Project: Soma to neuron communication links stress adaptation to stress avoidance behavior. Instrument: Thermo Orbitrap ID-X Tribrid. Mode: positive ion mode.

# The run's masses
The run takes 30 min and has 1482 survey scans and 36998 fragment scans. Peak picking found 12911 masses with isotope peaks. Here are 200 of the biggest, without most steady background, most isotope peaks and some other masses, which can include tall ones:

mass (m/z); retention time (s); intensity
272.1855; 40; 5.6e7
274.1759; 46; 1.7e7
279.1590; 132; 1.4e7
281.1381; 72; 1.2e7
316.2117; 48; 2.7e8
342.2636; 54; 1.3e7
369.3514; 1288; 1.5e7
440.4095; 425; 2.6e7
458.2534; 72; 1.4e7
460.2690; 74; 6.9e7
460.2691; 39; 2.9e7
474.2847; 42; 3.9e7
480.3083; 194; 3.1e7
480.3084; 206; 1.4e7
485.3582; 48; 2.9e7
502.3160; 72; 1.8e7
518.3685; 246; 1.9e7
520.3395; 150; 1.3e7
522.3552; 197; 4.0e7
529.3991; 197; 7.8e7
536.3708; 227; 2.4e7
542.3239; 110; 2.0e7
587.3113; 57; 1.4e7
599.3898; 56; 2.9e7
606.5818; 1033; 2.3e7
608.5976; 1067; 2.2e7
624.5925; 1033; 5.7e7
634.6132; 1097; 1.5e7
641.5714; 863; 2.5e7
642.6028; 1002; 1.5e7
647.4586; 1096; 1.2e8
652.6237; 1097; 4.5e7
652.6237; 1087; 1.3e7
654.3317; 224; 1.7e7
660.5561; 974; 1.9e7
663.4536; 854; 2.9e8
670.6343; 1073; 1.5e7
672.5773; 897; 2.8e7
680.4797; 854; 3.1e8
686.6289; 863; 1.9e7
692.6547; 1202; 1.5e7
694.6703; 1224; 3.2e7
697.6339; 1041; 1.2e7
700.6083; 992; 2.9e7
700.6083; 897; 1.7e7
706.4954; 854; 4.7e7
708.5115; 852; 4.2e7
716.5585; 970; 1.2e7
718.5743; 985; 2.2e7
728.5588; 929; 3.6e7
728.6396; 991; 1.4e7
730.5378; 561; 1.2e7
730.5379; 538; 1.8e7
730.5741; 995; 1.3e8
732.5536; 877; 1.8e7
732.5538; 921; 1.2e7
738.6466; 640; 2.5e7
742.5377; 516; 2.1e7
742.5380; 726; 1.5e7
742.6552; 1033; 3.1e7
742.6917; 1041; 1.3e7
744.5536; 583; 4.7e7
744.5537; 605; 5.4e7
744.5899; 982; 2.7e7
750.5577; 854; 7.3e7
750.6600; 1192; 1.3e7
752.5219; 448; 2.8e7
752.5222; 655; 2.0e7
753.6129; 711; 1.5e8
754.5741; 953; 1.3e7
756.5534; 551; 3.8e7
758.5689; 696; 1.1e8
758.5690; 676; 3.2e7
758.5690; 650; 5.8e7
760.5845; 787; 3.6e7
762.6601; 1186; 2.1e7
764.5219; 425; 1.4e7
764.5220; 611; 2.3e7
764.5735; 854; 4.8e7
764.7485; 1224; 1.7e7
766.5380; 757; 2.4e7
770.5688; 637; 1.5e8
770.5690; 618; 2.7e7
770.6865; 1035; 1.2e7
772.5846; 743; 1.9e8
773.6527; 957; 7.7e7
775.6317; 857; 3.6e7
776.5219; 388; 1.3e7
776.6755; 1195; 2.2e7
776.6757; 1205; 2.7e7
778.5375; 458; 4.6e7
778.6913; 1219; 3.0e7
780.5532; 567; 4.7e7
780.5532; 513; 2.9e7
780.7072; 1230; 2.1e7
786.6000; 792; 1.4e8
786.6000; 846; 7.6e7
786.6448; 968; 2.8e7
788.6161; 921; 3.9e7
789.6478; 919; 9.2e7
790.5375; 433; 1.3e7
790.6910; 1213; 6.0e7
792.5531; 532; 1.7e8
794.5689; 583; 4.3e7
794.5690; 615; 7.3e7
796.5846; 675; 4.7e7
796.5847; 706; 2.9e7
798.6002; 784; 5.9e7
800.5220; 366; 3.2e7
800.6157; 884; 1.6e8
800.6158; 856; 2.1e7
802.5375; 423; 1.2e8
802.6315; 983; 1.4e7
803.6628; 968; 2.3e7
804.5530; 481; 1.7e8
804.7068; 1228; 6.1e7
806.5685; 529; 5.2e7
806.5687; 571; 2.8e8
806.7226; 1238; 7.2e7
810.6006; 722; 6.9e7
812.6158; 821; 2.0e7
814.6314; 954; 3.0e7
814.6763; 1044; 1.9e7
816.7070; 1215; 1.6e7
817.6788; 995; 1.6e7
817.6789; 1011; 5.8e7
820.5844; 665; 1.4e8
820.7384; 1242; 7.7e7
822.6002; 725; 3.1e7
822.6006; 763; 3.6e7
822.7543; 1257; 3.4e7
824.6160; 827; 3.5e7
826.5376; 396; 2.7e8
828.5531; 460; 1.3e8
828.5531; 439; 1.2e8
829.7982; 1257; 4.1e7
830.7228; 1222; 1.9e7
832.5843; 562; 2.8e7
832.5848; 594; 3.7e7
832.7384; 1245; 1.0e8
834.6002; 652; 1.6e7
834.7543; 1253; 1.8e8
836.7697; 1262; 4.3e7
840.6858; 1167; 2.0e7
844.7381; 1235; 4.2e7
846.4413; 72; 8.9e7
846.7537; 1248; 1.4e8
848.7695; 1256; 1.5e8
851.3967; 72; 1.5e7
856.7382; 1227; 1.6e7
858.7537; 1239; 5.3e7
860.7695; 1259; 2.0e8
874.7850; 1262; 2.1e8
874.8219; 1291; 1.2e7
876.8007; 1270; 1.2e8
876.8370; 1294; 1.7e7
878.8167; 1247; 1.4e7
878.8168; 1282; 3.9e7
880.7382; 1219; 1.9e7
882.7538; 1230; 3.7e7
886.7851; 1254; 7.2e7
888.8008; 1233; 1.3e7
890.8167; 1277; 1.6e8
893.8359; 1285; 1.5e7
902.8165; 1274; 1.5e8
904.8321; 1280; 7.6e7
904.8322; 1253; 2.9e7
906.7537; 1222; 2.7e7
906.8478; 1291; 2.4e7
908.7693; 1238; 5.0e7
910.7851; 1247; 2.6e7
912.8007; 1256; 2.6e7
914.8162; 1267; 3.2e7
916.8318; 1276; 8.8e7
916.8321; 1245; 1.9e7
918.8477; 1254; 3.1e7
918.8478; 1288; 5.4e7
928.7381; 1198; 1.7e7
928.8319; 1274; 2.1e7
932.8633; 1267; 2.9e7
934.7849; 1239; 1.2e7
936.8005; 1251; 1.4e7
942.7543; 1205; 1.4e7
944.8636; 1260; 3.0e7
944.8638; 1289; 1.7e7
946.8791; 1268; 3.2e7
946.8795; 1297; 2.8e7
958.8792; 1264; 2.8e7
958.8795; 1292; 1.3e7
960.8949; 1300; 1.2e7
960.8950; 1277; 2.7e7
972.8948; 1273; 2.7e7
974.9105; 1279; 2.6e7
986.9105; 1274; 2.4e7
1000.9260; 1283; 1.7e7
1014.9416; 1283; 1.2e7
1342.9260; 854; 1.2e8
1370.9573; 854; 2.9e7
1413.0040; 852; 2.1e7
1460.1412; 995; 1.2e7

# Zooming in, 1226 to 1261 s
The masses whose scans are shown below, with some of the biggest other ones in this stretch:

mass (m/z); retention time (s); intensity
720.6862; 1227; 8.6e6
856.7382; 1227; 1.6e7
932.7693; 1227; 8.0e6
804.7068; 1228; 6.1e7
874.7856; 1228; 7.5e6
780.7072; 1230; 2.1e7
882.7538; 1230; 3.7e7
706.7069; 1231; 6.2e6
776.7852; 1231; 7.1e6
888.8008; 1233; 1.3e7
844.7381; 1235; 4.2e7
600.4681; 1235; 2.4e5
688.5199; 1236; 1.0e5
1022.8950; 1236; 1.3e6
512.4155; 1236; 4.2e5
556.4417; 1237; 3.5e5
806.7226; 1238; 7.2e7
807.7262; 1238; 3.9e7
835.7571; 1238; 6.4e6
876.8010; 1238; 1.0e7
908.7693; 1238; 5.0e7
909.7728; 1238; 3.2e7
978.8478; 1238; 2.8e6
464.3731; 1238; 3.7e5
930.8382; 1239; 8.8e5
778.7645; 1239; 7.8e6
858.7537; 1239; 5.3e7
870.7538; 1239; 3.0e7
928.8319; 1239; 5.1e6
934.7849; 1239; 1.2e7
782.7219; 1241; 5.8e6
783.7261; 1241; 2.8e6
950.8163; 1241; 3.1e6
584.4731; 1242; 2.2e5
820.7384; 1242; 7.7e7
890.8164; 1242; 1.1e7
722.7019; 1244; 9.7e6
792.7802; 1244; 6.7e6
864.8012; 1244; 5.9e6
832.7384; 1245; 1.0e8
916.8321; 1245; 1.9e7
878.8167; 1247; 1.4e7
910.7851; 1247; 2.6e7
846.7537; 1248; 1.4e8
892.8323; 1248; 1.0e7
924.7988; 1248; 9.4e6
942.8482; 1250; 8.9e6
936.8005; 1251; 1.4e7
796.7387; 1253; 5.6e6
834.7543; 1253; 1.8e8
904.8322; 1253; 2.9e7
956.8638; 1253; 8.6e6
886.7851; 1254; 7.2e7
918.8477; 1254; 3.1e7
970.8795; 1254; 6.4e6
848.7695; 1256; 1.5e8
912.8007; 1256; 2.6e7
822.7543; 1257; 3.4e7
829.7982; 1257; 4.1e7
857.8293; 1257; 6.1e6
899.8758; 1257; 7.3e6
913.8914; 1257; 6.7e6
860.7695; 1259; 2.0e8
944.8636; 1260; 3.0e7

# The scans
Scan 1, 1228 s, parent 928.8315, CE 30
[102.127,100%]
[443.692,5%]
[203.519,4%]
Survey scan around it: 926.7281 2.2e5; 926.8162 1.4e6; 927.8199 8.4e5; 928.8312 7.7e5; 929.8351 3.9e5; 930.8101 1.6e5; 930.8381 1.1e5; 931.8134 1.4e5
Ion formula probably C59H110NO6+. Confidence 0.83. Class: Glycerolipids. This scan alone may not settle the call.

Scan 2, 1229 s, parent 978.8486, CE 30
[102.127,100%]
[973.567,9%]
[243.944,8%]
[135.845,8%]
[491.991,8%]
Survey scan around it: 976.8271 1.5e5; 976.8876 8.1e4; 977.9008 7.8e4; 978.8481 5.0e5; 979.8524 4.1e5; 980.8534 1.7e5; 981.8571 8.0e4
Ion formula C63H112NO6+; adduct and structure open. Confidence 0.90.

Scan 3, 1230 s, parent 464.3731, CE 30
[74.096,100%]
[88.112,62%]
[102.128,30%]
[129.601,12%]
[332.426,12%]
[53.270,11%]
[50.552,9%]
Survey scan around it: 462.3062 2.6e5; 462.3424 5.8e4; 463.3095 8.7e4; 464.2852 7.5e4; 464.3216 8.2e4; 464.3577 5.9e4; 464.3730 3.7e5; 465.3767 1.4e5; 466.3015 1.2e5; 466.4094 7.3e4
Ion formula C28H50NO4+; adduct and structure open. Confidence 0.98.
Assigned peaks: m/z 74.096 C4H12N+ | m/z 88.112 C5H14N+ | m/z 102.128 C6H16N+

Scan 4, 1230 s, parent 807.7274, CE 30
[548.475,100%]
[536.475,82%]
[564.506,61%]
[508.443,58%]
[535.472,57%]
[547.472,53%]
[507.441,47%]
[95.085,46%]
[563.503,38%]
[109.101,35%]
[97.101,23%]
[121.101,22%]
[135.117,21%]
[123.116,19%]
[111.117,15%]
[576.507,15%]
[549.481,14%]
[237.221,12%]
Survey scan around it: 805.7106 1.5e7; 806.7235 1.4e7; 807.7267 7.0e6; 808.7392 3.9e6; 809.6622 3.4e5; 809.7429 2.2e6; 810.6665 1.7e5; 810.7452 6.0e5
Ion formula C50H96NO6+; adduct and structure open. Confidence 0.96. Class: Glycerolipids. What was isolated is the M+1 isotope of that ion.

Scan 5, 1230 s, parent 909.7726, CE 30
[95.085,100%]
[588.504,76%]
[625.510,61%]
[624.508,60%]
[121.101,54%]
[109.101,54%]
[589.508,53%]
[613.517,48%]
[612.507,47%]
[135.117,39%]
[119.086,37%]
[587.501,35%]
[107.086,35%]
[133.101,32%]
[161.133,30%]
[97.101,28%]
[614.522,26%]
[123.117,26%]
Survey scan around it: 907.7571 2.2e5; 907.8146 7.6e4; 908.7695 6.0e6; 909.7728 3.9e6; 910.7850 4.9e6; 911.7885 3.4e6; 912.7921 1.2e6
Ion formula probably C58H102NO6+.

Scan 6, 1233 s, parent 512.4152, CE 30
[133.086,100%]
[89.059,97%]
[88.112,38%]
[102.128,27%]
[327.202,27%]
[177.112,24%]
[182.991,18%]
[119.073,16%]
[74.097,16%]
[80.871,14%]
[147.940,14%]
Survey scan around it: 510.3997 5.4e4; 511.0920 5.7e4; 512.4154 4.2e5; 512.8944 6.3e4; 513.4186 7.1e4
Ion formula C26H58NO8+; adduct and structure open. Confidence 0.99. Class: Organooxygen compounds.
Assigned peaks: m/z 89.059 C4H9O2+ | m/z 133.086 C6H13O3+ | m/z 177.112 C8H17O4+

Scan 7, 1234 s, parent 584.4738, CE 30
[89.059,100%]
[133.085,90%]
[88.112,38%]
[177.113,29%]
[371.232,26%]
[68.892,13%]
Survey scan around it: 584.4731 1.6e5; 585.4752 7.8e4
Ion formula C30H66NO9+; adduct and structure open. Confidence 0.97. Class: Organooxygen compounds.
Assigned peaks: m/z 89.059 C4H9O2+ | m/z 133.085 C6H13O3+ | m/z 177.113 C8H17O4+

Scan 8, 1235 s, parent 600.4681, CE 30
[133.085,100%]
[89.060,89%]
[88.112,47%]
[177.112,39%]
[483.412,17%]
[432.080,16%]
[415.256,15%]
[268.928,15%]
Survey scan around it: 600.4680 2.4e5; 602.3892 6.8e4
Ion formula C30H66NO10+; adduct and structure open. Confidence 1.00.
Assigned peaks: m/z 89.060 C4H9O2+ | m/z 133.085 C6H13O3+ | m/z 177.112 C8H17O4+

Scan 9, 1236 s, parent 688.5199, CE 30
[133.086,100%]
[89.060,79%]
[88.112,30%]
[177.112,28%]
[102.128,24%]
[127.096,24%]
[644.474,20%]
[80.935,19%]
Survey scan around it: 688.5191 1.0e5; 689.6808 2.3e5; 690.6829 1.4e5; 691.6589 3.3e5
Ion formula C34H74NO12+; adduct and structure open. Confidence 0.98. Class: Organooxygen compounds.
Assigned peaks: m/z 89.060 C4H9O2+ | m/z 133.086 C6H13O3+ | m/z 177.112 C8H17O4+

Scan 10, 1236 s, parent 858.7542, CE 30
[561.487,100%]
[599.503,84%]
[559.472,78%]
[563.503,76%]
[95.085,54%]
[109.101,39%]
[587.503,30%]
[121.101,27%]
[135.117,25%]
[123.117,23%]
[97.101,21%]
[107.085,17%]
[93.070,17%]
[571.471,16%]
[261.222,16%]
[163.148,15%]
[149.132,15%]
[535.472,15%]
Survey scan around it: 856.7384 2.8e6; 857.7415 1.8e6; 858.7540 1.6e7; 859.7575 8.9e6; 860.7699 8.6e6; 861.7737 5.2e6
[M+NH4]+ of TG 51:4, C54H96O6 (rule-based lipid annotation).
Assigned peaks: m/z 93.070 C7H9+ | m/z 95.085 C7H11+ | m/z 97.101 C7H13+ | m/z 107.085 C8H11+ | m/z 109.101 C8H13+ | m/z 121.101 C9H13+ | m/z 123.117 C9H15+ | m/z 135.117 C10H15+ | m/z 149.132 C11H17+ | m/z 163.148 C12H19+ | m/z 535.472 C34H63O4+ | m/z 559.472 C36H63O4+ | m/z 561.487 C36H65O4+ | m/z 563.503 C36H67O4+ | m/z 571.471 C37H63O4+ | m/z 587.503 C38H67O4+ | m/z 599.503 C39H67O4+

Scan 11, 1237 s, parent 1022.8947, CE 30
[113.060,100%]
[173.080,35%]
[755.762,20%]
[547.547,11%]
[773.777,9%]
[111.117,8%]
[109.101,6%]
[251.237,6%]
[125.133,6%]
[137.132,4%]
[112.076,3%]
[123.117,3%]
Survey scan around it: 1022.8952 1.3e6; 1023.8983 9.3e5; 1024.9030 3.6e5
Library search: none. No formula scored well. Low-mass fragments fit 173.080 C8H13O4+, 113.060 C6H9O2+, 109.101 C8H13+.

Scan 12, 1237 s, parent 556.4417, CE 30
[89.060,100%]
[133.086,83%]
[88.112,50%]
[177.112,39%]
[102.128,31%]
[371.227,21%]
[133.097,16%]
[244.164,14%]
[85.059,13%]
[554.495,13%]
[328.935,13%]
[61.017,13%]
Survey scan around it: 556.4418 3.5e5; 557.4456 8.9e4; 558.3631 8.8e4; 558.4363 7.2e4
Ion formula C28H62NO9+; adduct and structure open. Confidence 1.00. Class: Organooxygen compounds.
Assigned peaks: m/z 89.060 C4H9O2+ | m/z 133.086 C6H13O3+ | m/z 177.112 C8H17O4+ | m/z 371.227 C16H35O9+

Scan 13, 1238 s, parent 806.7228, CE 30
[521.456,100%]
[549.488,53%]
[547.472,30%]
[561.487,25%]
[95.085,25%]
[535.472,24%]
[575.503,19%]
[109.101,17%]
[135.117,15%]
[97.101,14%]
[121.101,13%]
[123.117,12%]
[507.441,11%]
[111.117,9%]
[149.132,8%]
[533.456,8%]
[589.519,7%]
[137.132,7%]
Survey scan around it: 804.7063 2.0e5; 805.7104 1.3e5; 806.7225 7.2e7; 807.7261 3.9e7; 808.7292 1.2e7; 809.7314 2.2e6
Lipid: TG 47:2 (C50H92O6, [M+NH4]+).
Assigned peaks: m/z 95.085 C7H11+ | m/z 97.101 C7H13+ | m/z 109.101 C8H13+ | m/z 111.117 C8H15+ | m/z 121.101 C9H13+ | m/z 123.117 C9H15+ | m/z 135.117 C10H15+ | m/z 137.132 C10H17+ | m/z 149.132 C11H17+ | m/z 521.456 C33H61O4+ | m/z 533.456 C34H61O4+ | m/z 535.472 C34H63O4+ | m/z 547.472 C35H63O4+ | m/z 549.488 C35H65O4+ | m/z 561.487 C36H65O4+ | m/z 575.503 C37H67O4+ | m/z 589.519 C38H69O4+

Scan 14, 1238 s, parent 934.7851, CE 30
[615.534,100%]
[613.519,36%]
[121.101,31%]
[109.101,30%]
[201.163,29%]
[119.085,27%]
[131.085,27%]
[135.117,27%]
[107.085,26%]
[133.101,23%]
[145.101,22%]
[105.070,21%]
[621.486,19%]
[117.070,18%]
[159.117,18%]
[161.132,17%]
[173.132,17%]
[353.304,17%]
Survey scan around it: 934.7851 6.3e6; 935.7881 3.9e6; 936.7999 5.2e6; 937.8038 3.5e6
Lipid: TG 57:8 (C60H100O6, [M+NH4]+).
Assigned peaks: m/z 105.070 C8H9+ | m/z 107.085 C8H11+ | m/z 109.101 C8H13+ | m/z 117.070 C9H9+ | m/z 119.085 C9H11+ | m/z 121.101 C9H13+ | m/z 131.085 C10H11+ | m/z 133.101 C10H13+ | m/z 135.117 C10H15+ | m/z 145.101 C11H13+ | m/z 159.117 C12H15+ | m/z 161.132 C12H17+ | m/z 173.132 C13H17+ | m/z 201.163 C15H21+ | m/z 353.304 C22H41O3+ | m/z 613.519 C40H69O4+ | m/z 615.534 C40H71O4+ | m/z 621.486 C41H65O4+

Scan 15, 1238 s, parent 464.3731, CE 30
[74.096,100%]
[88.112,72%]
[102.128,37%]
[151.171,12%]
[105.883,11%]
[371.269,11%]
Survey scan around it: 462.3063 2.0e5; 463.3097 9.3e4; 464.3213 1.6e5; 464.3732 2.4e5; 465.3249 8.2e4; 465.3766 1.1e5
Ion formula C28H50NO4+; adduct and structure open. Confidence 0.98.
Assigned peaks: m/z 74.096 C4H12N+ | m/z 88.112 C5H14N+ | m/z 102.128 C6H16N+

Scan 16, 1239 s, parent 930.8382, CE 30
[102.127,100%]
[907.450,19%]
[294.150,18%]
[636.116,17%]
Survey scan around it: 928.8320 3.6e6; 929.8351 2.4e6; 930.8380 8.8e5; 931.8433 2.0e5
Ion formula probably C59H110NO6+. What was isolated is the M+2 isotope of that ion. Confidence 0.81.

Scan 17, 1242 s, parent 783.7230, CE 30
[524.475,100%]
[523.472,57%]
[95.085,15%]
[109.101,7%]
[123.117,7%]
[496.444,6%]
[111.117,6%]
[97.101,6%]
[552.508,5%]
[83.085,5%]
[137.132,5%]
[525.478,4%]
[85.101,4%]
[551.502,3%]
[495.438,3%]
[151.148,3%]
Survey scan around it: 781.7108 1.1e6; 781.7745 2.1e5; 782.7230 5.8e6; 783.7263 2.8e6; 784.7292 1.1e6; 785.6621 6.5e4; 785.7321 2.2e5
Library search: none. No formula scored well. Low-mass fragments fit 123.117 C9H15+, 111.117 C8H15+, 109.101 C8H13+, 97.101 C7H13+, 95.085 C7H11+.

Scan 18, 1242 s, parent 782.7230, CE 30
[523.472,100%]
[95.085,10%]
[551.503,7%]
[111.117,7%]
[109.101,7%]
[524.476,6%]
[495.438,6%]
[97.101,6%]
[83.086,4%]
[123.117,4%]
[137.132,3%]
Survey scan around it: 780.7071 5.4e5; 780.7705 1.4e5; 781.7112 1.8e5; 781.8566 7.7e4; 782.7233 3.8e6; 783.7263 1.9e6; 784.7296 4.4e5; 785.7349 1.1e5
Level 3: TG 45:0 | C48H92O6 | [M+NH4]+.
Assigned peaks: m/z 83.086 C6H11+ | m/z 95.085 C7H11+ | m/z 97.101 C7H13+ | m/z 109.101 C8H13+ | m/z 111.117 C8H15+ | m/z 123.117 C9H15+ | m/z 495.438 C31H59O4+ | m/z 523.472 C33H63O4+ | m/z 551.503 C35H67O4+

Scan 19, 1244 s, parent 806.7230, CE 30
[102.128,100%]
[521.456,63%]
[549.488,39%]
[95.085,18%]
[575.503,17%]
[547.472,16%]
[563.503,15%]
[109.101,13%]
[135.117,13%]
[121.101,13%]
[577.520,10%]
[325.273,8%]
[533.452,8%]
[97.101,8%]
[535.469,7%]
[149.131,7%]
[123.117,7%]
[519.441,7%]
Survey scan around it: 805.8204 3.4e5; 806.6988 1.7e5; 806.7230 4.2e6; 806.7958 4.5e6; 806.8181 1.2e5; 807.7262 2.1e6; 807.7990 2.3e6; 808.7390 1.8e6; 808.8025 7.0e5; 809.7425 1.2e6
Ion formula C50H96NO6+; adduct and structure open. Confidence 1.00. Class: Glycerolipids.
Assigned peaks: m/z 95.085 C7H11+ | m/z 97.101 C7H13+ | m/z 109.101 C8H13+ | m/z 121.101 C9H13+ | m/z 123.117 C9H15+ | m/z 135.117 C10H15+ | m/z 149.131 C11H17+ | m/z 325.273 C20H37O3+ | m/z 519.441 C33H59O4+ | m/z 521.456 C33H61O4+ | m/z 547.472 C35H63O4+ | m/z 549.488 C35H65O4+ | m/z 563.503 C36H67O4+ | m/z 575.503 C37H67O4+

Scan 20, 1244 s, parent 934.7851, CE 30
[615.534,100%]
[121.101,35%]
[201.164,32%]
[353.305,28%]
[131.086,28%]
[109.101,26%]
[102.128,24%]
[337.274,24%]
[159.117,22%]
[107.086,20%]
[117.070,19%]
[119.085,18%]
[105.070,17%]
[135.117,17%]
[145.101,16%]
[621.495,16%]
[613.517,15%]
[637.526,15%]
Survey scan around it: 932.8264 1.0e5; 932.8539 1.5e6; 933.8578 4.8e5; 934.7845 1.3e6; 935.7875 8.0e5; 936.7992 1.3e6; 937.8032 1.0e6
Ion formula C60H104NO6+; adduct and structure open. Confidence 0.99.
Assigned peaks: m/z 105.070 C8H9+ | m/z 107.086 C8H11+ | m/z 109.101 C8H13+ | m/z 117.070 C9H9+ | m/z 119.085 C9H11+ | m/z 121.101 C9H13+ | m/z 131.086 C10H11+ | m/z 135.117 C10H15+ | m/z 145.101 C11H13+ | m/z 159.117 C12H15+ | m/z 201.164 C15H21+ | m/z 613.517 C40H69O4+ | m/z 615.534 C40H71O4+ | m/z 621.495 C37H67NO6+• | m/z 637.526 C38H71NO6+•

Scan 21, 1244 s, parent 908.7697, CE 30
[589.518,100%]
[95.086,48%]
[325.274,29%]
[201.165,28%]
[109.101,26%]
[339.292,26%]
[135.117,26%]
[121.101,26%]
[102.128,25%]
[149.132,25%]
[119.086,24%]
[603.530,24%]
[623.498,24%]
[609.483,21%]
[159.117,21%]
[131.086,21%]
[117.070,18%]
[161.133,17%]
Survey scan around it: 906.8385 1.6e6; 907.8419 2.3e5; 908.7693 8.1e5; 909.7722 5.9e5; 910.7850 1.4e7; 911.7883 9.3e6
Ion formula C58H102NO6+; adduct and structure open. Confidence 0.99. Class: Glycerolipids.
Assigned peaks: m/z 95.086 C7H11+ | m/z 109.101 C8H13+ | m/z 117.070 C9H9+ | m/z 119.086 C9H11+ | m/z 121.101 C9H13+ | m/z 131.086 C10H11+ | m/z 135.117 C10H15+ | m/z 149.132 C11H17+ | m/z 159.117 C12H15+ | m/z 161.133 C12H17+ | m/z 339.292 C24H37N+• | m/z 589.518 C38H69O4+

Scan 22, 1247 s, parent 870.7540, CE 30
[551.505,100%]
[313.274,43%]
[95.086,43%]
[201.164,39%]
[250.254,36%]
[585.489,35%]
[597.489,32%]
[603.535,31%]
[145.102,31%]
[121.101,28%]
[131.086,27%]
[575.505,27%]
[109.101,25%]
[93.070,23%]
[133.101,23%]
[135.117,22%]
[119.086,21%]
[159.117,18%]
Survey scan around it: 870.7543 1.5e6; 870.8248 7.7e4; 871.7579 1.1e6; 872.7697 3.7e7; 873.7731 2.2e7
Ion formula C55H100NO6+; adduct and structure open. Confidence 1.00. Class: Glycerolipids.
Assigned peaks: m/z 93.070 C7H9+ | m/z 95.086 C7H11+ | m/z 109.101 C8H13+ | m/z 119.086 C9H11+ | m/z 121.101 C9H13+ | m/z 131.086 C10H11+ | m/z 133.101 C10H13+ | m/z 135.117 C10H15+ | m/z 145.102 C11H13+ | m/z 159.117 C12H15+ | m/z 201.164 C15H21+ | m/z 313.274 C19H37O3+ | m/z 551.505 C38H65NO+• | m/z 603.535 C39H71O4+

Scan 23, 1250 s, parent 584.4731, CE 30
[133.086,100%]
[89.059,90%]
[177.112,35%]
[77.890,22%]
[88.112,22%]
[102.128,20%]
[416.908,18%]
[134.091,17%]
Ion formula C30H66NO9+; adduct and structure open. Confidence 0.97. Class: Organooxygen compounds.
Assigned peaks: m/z 89.059 C4H9O2+ | m/z 133.086 C6H13O3+ | m/z 177.112 C8H17O4+

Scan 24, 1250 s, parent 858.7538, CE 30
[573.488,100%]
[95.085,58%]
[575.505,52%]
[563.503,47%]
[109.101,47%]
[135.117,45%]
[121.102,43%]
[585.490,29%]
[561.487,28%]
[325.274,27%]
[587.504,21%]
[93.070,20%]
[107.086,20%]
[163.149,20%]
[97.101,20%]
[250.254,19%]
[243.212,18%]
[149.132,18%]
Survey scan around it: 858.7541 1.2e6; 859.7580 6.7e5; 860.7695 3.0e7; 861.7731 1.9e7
Level 3: TG 51:4 | C54H96O6 | [M+NH4]+.
Assigned peaks: m/z 93.070 C7H9+ | m/z 95.085 C7H11+ | m/z 97.101 C7H13+ | m/z 107.086 C8H11+ | m/z 109.101 C8H13+ | m/z 121.102 C9H13+ | m/z 135.117 C10H15+ | m/z 149.132 C11H17+ | m/z 325.274 C20H37O3+ | m/z 561.487 C36H65O4+ | m/z 563.503 C36H67O4+ | m/z 573.488 C37H65O4+ | m/z 587.504 C38H67O4+

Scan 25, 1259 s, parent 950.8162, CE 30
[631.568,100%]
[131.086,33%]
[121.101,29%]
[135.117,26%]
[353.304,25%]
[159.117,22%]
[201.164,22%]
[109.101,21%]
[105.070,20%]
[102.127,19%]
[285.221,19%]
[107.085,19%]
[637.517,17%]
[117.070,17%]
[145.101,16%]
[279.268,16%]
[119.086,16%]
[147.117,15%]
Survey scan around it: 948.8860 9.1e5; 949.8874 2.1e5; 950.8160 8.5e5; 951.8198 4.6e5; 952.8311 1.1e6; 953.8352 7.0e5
Ion formula C61H108NO6+; adduct and structure open. Confidence 1.00. Class: Glycerolipids.
Assigned peaks: m/z 105.070 C8H9+ | m/z 107.085 C8H11+ | m/z 109.101 C8H13+ | m/z 117.070 C9H9+ | m/z 119.086 C9H11+ | m/z 121.101 C9H13+ | m/z 131.086 C10H11+ | m/z 135.117 C10H15+ | m/z 145.101 C11H13+ | m/z 147.117 C11H15+ | m/z 159.117 C12H15+ | m/z 201.164 C15H21+ | m/z 279.268 C19H35O+ | m/z 285.221 C20H29O+ | m/z 353.304 C22H41O3+ | m/z 631.568 C44H73NO+• | m/z 637.517 C42H69O4+

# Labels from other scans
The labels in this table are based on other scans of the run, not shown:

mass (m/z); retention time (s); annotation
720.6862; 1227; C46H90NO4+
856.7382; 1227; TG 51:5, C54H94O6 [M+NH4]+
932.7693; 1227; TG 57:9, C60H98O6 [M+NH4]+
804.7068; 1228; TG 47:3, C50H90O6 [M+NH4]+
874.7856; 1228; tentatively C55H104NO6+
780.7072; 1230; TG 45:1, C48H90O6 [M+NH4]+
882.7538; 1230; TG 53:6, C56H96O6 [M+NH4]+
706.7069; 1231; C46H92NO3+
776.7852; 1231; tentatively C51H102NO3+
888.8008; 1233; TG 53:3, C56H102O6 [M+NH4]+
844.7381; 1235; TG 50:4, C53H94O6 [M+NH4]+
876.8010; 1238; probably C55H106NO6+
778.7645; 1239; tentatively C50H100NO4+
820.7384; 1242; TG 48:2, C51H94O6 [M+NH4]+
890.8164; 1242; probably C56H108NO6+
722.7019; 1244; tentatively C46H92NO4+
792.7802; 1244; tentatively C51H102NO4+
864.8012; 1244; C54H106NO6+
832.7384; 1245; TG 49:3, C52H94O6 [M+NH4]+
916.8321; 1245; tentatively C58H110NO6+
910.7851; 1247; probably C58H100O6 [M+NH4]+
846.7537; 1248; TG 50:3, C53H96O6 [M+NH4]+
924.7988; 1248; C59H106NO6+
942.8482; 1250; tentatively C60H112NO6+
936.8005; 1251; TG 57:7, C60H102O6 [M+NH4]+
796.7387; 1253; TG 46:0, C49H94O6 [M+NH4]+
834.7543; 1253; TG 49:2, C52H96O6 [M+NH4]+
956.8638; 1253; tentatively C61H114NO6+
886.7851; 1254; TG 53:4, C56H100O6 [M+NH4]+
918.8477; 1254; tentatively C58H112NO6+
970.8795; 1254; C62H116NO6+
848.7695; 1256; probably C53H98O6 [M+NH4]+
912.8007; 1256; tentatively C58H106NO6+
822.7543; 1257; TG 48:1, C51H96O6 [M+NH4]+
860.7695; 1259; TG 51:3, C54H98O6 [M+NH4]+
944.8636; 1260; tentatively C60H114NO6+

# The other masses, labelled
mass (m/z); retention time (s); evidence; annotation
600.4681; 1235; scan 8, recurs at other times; C30H66NO10+ (perhaps background, or a peak's tail)
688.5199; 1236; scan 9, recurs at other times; C34H74NO12+ (perhaps background, or a peak's tail)
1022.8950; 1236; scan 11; unknown
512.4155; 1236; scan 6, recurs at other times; C26H58NO8+ (perhaps background, or a peak's tail)
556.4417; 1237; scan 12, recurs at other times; C28H62NO9+ (perhaps background, or a peak's tail)
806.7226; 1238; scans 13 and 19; TG 47:2, C50H92O6 [M+NH4]+
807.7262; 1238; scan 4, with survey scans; probably an isotope peak of 806.7226
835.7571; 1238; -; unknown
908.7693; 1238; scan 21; C58H102NO6+
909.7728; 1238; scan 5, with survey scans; probably an isotope peak of 908.7693
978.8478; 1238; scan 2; C63H112NO6+
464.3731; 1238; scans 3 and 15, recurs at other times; C28H50NO4+ (perhaps background, or a peak's tail)
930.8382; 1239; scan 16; perhaps an isotope peak of C59H110NO6+
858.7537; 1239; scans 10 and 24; TG 51:4, C54H96O6 [M+NH4]+
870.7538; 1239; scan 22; C55H100NO6+
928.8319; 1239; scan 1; tentatively C59H110NO6+
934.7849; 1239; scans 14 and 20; TG 57:8, C60H100O6 [M+NH4]+
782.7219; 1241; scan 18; TG 45:0, C48H92O6 [M+NH4]+
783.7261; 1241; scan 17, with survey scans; probably an isotope peak of 782.7219
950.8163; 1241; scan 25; C61H108NO6+
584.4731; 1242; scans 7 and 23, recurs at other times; C30H66NO9+ (perhaps background, or a peak's tail)
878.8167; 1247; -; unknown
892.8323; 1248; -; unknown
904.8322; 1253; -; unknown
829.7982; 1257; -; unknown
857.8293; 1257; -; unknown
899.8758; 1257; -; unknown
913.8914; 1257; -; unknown